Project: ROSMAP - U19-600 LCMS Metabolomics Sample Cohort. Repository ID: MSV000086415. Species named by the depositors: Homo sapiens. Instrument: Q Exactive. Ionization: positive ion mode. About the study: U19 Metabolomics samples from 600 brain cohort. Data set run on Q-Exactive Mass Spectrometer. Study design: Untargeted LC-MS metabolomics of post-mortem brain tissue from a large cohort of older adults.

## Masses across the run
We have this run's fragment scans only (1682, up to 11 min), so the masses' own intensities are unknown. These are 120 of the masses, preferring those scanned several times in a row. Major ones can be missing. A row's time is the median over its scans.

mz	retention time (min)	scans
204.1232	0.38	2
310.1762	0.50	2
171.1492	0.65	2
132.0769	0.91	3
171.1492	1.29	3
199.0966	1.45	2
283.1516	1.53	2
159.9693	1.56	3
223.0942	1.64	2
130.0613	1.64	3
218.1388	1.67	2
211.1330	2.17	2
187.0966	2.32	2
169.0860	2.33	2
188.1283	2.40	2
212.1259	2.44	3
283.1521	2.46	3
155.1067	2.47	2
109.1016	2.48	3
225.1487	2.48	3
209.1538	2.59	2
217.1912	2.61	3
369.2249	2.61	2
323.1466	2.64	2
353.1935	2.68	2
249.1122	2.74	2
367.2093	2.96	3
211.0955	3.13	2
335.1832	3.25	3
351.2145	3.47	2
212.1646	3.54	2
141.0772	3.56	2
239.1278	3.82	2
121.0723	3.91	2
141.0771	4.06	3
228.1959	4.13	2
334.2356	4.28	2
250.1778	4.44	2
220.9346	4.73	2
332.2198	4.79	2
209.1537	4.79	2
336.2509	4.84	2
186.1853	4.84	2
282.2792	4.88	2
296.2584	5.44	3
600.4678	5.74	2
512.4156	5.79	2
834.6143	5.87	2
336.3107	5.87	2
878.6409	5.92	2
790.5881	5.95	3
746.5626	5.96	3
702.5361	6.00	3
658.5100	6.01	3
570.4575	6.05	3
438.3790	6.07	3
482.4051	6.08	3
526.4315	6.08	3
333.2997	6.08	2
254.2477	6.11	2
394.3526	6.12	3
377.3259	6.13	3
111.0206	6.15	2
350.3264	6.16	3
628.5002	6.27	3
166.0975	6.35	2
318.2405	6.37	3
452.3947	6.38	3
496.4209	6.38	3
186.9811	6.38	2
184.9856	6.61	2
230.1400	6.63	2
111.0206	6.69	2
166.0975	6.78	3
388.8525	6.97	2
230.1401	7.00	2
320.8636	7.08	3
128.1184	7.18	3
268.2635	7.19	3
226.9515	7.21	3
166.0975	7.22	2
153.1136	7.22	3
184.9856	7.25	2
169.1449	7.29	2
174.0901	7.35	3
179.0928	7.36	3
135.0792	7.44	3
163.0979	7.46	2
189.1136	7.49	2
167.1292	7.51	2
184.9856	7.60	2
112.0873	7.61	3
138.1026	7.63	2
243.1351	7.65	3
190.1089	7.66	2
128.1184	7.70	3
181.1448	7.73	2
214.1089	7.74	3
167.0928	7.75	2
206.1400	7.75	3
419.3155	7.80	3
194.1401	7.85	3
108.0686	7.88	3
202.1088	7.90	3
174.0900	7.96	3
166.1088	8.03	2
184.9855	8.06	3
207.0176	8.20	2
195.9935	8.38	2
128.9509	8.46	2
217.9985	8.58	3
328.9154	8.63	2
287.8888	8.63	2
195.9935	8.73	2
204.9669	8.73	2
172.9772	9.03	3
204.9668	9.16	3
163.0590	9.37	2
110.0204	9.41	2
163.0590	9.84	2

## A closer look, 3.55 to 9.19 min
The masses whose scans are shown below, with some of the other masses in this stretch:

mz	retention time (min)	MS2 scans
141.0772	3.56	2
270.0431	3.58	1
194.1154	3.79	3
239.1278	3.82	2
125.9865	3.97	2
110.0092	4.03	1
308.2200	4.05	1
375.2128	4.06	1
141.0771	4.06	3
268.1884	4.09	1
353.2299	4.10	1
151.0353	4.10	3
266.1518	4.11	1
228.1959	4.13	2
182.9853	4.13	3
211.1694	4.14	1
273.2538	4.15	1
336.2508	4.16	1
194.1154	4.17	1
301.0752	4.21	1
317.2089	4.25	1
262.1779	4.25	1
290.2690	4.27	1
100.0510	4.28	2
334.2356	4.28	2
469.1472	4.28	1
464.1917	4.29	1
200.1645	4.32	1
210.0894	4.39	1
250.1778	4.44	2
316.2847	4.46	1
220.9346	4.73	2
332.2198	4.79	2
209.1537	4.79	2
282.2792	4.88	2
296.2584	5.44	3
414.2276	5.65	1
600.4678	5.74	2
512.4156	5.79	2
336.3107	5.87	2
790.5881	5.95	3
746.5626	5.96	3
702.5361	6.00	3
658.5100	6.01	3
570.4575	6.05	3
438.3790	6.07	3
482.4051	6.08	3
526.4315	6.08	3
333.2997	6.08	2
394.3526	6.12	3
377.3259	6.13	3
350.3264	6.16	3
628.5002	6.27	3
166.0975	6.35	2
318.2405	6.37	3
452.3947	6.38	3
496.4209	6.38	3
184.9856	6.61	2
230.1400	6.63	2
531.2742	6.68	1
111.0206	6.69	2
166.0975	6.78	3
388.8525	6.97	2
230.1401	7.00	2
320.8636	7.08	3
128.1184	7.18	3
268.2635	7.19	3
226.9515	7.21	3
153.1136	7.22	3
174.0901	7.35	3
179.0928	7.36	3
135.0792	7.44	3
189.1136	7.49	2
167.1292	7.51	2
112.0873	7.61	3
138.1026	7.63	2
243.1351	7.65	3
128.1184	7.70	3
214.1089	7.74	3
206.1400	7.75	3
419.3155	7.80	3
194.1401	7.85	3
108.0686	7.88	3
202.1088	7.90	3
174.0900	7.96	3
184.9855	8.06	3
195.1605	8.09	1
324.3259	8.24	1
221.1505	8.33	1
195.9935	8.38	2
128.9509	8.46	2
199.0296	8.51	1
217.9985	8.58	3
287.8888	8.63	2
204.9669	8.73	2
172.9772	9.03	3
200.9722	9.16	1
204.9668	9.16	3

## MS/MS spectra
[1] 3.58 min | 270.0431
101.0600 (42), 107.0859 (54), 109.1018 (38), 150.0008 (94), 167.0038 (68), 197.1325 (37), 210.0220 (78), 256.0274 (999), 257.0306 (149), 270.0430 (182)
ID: C11H12NO5S+; most likely C11H11NO5S as [M+H]+. No structure assigned. Confidence 0.78.
Annotated peaks: 101.0600 C5H9O2+; 107.0859 C8H11+; 150.0008 C7H4NOS+; 210.0220 C9H8NO3S+ (C2H4O2 lost); 256.0274 C10H10NO5S+ (CH2 lost); 270.0430 C11H12NO5S+ (precursor)

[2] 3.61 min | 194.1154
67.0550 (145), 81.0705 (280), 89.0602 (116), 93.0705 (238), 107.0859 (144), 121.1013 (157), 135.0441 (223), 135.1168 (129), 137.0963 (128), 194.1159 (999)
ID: Ion formula C9H17NNaO2+; adduct and structure open. This ion alone may not settle the call. Confidence 0.91.
Annotated peaks: 67.0550 C5H7+; 81.0705 C6H9+; 93.0705 C7H9+; 107.0859 C8H11+; 121.1013 C9H13+; 137.0963 C9H13O+; 194.1159 C9H17NNaO2+ (precursor)

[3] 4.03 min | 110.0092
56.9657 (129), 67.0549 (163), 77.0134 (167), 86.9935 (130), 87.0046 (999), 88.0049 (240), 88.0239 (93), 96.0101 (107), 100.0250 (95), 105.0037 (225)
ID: Reads as magnesium adduct ion (MgC3H4NO2+). Confidence 0.94.

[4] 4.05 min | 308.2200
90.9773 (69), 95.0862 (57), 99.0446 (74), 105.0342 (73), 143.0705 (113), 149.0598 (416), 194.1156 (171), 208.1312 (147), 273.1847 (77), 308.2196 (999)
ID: Ion formula probably C16H31NNaO3+. A better scan would help confirm this. Confidence 0.80.
Annotated peaks: 95.0862 C7H11+; 99.0446 C5H7O2+; 105.0342 C7H5O+; 143.0705 C7H11O3+; 194.1156 C9H17NNaO2+; 208.1312 C10H19NNaO2+; 308.2196 C16H31NNaO3+ (precursor)
Chance of each structure for C16H31NO3 [M+Na]+: 0.13 Gly-C14:0, CCCCCCCCCCCCCC(=O)NCC(=O)O; 0.87 none of these

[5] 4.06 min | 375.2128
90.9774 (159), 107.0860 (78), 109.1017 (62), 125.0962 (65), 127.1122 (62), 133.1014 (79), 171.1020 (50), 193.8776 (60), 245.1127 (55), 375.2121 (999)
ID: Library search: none. No formula scored well. Fragments with one fitting formula: 171.1020 C9H15O3+, 133.1014 C10H13+, 127.1122 C8H15O+, 125.0962 C8H13O+, 109.1017 C8H13+, 107.0860 C8H11+.

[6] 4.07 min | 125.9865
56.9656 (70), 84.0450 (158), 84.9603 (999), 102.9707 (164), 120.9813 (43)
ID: Reads as calcium adduct ion (CaC3H4NO2+). Confidence 0.65.

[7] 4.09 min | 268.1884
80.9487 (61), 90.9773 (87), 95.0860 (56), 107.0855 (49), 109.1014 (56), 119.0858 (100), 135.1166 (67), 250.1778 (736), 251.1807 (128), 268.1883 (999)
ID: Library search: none. No formula scored well. Neutral losses: H2O to 250.1778.

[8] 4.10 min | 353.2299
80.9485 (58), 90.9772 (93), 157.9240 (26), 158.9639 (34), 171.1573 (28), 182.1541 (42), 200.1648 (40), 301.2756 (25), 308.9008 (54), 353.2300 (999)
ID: Ion formula C18H34NaO5+; adduct and structure open. This ion alone may not settle the call.

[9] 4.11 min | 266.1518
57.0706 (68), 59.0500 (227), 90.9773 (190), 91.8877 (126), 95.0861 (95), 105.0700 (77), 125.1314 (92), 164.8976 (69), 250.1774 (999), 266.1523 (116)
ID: Ion formula probably C13H25KNO2+. This ion alone may not settle the call. Some main peaks are unassigned, so the spectrum may be mixed.

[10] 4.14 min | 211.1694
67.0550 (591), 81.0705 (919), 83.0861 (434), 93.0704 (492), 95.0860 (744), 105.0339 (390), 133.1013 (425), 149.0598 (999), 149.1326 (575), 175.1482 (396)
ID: C13H23O2+; most likely C13H22O2 as [M+H]+. No structure assigned. Confidence 0.84.
Annotated peaks: 67.0550 C5H7+; 81.0705 C6H9+; 83.0861 C6H11+; 93.0704 C7H9+; 95.0860 C7H11+; 133.1013 C10H13+; 149.1326 C11H17+ (C2H6O2 lost); 175.1482 C13H19+ (2 H2O lost)

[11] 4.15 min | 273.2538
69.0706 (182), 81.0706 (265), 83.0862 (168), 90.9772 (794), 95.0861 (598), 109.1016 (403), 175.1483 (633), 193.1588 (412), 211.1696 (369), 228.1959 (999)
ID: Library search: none. No formula scored well. Neutral losses: C2H7N to 228.1959. Fragments with one fitting formula: 109.1016 C8H13+, 83.0862 C6H11+, 69.0706 C5H9+.

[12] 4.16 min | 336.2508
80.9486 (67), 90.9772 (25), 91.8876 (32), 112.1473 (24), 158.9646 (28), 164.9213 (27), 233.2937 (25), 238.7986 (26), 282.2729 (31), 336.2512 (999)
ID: Ion formula C18H35NNaO3+; adduct and structure open. A better scan would help confirm this.

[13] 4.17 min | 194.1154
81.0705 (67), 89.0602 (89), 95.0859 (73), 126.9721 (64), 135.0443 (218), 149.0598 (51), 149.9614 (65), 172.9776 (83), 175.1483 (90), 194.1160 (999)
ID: Ion formula C9H17NNaO2+; adduct and structure open. This ion alone may not settle the call.

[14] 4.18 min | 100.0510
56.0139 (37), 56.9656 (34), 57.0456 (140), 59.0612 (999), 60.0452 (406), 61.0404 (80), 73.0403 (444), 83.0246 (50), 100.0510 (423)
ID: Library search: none. No formula scored well. Neutral losses: HCN to 73.0403, HNCO to 57.0456. Fragments with one fitting formula: 73.0403 C2H5N2O+.

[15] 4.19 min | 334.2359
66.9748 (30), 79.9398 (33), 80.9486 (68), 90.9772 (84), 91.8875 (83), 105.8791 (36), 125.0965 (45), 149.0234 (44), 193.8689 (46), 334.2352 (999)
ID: Ion formula probably C18H33NNaO3+. A better scan would help confirm this.

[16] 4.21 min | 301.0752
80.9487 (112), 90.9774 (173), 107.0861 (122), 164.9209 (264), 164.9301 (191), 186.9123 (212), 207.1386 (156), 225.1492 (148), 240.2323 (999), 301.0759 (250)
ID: Ion formula probably C18H15NaOP+. This ion alone may not settle the call. Some main peaks are unassigned, so the spectrum may be mixed.

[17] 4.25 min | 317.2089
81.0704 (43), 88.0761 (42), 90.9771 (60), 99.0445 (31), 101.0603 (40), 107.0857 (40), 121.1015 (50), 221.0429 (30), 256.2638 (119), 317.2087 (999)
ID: Ion formula C18H30NaO3+; adduct and structure open. This ion alone may not settle the call.

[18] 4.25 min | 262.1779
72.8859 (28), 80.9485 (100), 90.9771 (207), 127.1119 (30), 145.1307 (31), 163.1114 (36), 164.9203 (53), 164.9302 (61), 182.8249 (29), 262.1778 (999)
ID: Ion formula C14H25NNaO2+; adduct and structure open. This ion alone may not settle the call.

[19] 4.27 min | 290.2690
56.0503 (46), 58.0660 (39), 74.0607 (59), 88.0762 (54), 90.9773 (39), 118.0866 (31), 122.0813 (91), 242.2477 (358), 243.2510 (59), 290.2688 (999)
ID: C16H36NO3+; most likely C16H35NO3 as [M+H]+. No structure assigned. Confidence 0.89.
Annotated peaks: 56.0503 C3H6N+; 58.0660 C3H8N+; 74.0607 C3H8NO+; 88.0762 C4H10NO+; 118.0866 C5H12NO2+; 122.0813 C4H12NO3+; 242.2477 C15H32NO+ (CH4O2 lost); 290.2688 C16H36NO3+ (precursor)
Chance of each structure for C16H35NO3 [M+H]+: 0.49 N,N-bis(2-hydroxyethyl)dodecan-1-amine oxide, CCCCCCCCCCCC[N+]([O-])(CCO)CCO; 0.51 none of these

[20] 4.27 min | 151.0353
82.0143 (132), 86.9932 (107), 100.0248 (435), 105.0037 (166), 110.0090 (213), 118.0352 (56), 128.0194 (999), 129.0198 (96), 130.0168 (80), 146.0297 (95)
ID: Reads as magnesium adduct ion (MgC5H7N2O2+). Confidence 0.79.

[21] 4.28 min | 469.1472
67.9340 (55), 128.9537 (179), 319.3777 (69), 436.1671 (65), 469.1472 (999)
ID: Ion formula C23H26NaO9+; adduct and structure open. This ion alone may not settle the call.

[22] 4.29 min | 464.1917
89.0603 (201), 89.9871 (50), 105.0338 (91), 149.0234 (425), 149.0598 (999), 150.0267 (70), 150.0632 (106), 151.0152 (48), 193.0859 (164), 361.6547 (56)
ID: Ion formula probably C23H30NO9+. The call may need more than this one scan. Confidence 0.73.
Annotated peaks: 89.0603 C4H9O2+; 105.0338 C7H5O+; 149.0234 C8H5O3+; 149.0598 C9H9O2+; 193.0859 C11H13O3+
Chance of each structure for C23H26O9 [M+NH4]+: 0.05 O=C(OCCOCCOC(=O)c1ccccc1C(=O)OCCOCCO)c1ccccc1 (in silico); 0.05 O=C(OCCOCCOCCOCCOC(=O)c1ccccc1C(=O)O)c1ccccc1 (in silico); 0.90 none of these

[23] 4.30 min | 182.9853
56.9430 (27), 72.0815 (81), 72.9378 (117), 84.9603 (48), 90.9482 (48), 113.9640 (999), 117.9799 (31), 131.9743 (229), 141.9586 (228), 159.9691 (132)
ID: Reads as inorganic or metal-containing ion. Confidence 0.80.

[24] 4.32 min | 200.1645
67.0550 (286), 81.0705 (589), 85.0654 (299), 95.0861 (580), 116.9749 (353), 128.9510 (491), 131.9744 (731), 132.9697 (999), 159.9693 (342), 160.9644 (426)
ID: Ion formula probably C11H22NO2+. Some main peaks are unassigned, so the spectrum may be mixed.

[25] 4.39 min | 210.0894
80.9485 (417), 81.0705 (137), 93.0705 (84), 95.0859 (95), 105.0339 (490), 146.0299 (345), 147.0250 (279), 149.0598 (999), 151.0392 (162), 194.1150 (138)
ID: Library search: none. No formula scored well. Fragments with one fitting formula: 151.0392 C8H7O3+, 95.0859 C7H11+, 93.0705 C7H9+, 81.0705 C6H9+.

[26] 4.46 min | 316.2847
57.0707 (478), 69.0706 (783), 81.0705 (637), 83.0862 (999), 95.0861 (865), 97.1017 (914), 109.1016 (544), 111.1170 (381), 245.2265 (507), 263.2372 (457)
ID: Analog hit: Neodihydroprotolichesterinic acid | CC1C(=O)OC(CCCCCCCCCC(C)(C)C)C1C(=O)O | [M+NH4]+ | delta -27.9949 | -CO. (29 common, 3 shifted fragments) That gives C18H34O3 ([M+NH4]+). Treat the relationship as a lead only.
Annotated peaks: 57.0707 C4H9+; 69.0706 C5H9+; 81.0705 C6H9+; 83.0862 C6H11+; 95.0861 C7H11+; 97.1017 C7H13+; 109.1016 C8H13+; 111.1170 C8H15+; 245.2265 C18H29+; 263.2372 C18H31O+ (2 H2O + NH3 lost)

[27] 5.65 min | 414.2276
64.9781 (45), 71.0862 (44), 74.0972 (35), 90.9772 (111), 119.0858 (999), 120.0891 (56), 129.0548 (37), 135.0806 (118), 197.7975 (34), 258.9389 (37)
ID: C24H32NO5+; most likely C24H28O5 as [M+NH4]+. No structure assigned. Confidence 0.84.
Annotated peaks: 71.0862 C5H11+; 119.0858 C9H11+; 135.0806 C9H11O+

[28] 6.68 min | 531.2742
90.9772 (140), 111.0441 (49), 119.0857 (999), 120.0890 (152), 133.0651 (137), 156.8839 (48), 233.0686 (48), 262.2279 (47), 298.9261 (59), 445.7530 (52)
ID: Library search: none. Formula candidates: C33H39O6+, score 0.49. Fragments with one fitting formula: 119.0857 C9H11+.

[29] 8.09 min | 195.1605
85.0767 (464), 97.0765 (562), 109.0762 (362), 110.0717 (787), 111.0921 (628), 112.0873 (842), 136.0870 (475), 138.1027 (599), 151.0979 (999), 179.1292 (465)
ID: Ion formula probably C10H19N4+. Confidence 0.81.
Annotated peaks: 85.0767 C4H9N2+; 97.0765 C5H9N2+ (C5H10N2 lost); 109.0762 C6H9N2+ (C4H10N2 lost); 110.0717 C5H8N3+ (C5H11N lost); 111.0921 C6H11N2+ (C4H8N2 lost); 112.0873 C5H10N3+ (C5H9N lost); 136.0870 C7H10N3+ (C3H9N lost); 138.1027 C7H12N3+ (C3H7N lost); 151.0979 C7H11N4+ (C3H8 lost); 179.1292 C9H15N4+ (CH4 lost)

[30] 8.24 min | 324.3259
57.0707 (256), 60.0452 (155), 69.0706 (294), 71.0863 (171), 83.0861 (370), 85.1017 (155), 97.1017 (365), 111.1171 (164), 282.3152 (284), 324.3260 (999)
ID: Ion formula probably C21H42NO+. Confidence 0.84.
Annotated peaks: 57.0707 C4H9+; 60.0452 C2H6NO+; 69.0706 C5H9+; 71.0863 C5H11+; 83.0861 C6H11+; 85.1017 C6H13+; 97.1017 C7H13+; 111.1171 C8H15+; 324.3260 C21H42NO+ (precursor)
Chance of each structure for C21H41NO [M+H]+: 0.11 CCCCCCCCC=CCCCCCCCCCNC(C)=O (in silico); 0.89 none of these

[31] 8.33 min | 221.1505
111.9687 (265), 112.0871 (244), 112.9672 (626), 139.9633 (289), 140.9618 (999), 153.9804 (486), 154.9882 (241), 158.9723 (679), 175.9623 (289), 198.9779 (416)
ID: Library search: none. No formula scored well. Fragments with one fitting formula: 112.0871 C5H10N3+.

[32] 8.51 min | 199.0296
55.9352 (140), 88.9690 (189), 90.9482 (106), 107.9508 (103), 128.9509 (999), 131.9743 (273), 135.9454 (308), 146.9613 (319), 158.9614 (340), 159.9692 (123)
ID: Reads as inorganic or metal-containing ion. Confidence 0.80.

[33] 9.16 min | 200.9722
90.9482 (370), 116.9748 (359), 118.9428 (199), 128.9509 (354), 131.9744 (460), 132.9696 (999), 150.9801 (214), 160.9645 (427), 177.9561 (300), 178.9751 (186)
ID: Reads as iron adduct ion (FeC5H7NO4+). Confidence 0.97.

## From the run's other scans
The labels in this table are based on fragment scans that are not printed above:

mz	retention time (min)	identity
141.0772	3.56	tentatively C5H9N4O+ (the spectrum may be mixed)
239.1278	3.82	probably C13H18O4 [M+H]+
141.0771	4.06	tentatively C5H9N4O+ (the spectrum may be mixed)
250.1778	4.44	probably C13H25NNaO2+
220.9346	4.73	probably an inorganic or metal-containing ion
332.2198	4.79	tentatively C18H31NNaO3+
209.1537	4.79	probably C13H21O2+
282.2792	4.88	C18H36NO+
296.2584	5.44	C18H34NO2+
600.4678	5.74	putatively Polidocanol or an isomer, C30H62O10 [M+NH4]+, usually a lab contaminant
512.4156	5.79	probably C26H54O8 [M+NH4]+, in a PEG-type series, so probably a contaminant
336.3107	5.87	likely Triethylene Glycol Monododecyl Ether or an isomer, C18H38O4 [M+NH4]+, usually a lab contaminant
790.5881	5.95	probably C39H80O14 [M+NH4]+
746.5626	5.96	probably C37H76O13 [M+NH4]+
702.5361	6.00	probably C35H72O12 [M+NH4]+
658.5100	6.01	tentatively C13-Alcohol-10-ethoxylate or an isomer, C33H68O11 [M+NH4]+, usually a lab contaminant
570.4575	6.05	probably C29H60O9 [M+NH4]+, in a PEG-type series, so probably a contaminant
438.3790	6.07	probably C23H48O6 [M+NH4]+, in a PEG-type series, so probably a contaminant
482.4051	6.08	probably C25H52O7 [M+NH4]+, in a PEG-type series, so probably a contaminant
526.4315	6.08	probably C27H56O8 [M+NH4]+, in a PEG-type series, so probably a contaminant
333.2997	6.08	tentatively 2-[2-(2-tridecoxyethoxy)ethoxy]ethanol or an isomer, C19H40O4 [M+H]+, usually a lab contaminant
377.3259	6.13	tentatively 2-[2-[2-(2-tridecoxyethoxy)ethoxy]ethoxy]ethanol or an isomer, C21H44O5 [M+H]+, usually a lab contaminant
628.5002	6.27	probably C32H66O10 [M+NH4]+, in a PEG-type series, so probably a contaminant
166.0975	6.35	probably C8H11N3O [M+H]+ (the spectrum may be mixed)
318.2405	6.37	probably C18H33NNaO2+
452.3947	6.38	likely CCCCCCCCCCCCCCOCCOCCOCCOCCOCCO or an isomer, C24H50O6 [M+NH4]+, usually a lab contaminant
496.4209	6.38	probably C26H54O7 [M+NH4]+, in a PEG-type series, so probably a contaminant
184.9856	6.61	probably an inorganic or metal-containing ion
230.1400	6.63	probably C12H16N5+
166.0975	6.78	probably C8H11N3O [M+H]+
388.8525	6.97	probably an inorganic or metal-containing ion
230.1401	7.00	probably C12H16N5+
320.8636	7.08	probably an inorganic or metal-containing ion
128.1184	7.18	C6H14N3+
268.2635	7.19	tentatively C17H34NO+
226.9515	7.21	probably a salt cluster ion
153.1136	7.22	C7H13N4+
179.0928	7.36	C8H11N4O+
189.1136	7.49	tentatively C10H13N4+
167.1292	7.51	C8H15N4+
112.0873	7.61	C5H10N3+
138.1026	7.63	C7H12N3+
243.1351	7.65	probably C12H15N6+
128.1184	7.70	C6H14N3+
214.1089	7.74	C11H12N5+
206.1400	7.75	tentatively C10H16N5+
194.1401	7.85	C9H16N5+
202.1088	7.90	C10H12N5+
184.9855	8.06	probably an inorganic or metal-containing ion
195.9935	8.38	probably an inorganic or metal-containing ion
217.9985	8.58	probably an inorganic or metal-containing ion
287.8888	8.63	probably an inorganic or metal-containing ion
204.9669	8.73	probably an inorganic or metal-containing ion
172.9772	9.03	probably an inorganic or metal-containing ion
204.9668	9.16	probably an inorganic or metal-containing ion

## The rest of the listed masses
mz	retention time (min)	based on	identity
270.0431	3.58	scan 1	probably C11H11NO5S [M+H]+
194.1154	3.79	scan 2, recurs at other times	probably C9H17NNaO2+ (perhaps background, or a peak's tail)
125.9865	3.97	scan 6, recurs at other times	probably a calcium adduct ion (perhaps background, or a peak's tail)
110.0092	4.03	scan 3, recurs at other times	probably a magnesium adduct ion (perhaps background, or a peak's tail)
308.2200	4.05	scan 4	tentatively C16H31NNaO3+
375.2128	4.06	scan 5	unknown
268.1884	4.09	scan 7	unknown
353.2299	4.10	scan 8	probably C18H34NaO5+
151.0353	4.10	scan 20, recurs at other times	probably a magnesium adduct ion (perhaps background, or a peak's tail)
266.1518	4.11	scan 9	tentatively C13H25KNO2+ (the spectrum may be mixed)
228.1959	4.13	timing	probably [M+NH4]+ of the molecule that gives 211.1694 (C13H22O2)
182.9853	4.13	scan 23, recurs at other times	probably an inorganic or metal-containing ion (perhaps background, or a peak's tail)
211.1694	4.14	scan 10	probably C13H22O2 [M+H]+
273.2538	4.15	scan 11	unknown
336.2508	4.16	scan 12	probably C18H35NNaO3+
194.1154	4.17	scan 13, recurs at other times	probably C9H17NNaO2+ (perhaps background, or a peak's tail)
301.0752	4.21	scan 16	tentatively C18H15NaOP+ (the spectrum may be mixed)
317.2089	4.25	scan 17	probably C18H30NaO3+
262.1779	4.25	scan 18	probably C14H25NNaO2+
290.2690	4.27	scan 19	probably C16H35NO3 [M+H]+
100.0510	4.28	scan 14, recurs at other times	unknown (perhaps background, or a peak's tail)
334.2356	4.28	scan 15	tentatively C18H33NNaO3+
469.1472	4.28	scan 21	probably C23H26NaO9+
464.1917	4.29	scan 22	tentatively C23H30NO9+
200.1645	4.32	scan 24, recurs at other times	tentatively C11H22NO2+ (the spectrum may be mixed) (perhaps background, or a peak's tail)
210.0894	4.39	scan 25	unknown
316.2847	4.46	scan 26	probably C18H34O3 [M+NH4]+
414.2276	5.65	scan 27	probably C24H28O5 [M+NH4]+
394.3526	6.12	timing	probably [M+NH4]+ of the molecule that gives 377.3259 (C21H44O5), usually a lab contaminant
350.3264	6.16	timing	probably [M+NH4]+ of the molecule that gives 333.2997 (tentatively 2-[2-(2-tridecoxyethoxy)ethoxy]ethanol or an isomer), usually a lab contaminant
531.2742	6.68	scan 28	unknown
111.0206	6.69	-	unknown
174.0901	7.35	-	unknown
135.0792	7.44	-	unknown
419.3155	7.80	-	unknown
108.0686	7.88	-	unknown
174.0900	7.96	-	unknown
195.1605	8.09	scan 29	tentatively C10H19N4+
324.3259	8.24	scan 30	tentatively C21H42NO+
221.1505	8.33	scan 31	unknown
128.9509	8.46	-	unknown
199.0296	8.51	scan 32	probably an inorganic or metal-containing ion
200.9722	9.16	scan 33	probably an iron adduct ion

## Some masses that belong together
- At 4.14 min, 2 masses probably come from one molecule, C13H22O2: 211.1694 [M+H]+ and 228.1959 [M+NH4]+.
- At 6.08 min, 2 masses probably come from one molecule, tentatively 2-[2-(2-tridecoxyethoxy)ethoxy]ethanol or an isomer (C19H40O4), usually a lab contaminant: 333.2997 [M+H]+ and 350.3264 [M+NH4]+.
- At 6.13 min, 2 masses probably come from one molecule, tentatively 2-[2-[2-(2-tridecoxyethoxy)ethoxy]ethoxy]ethanol or an isomer (C21H44O5), usually a lab contaminant: 377.3259 [M+H]+ and 394.3526 [M+NH4]+.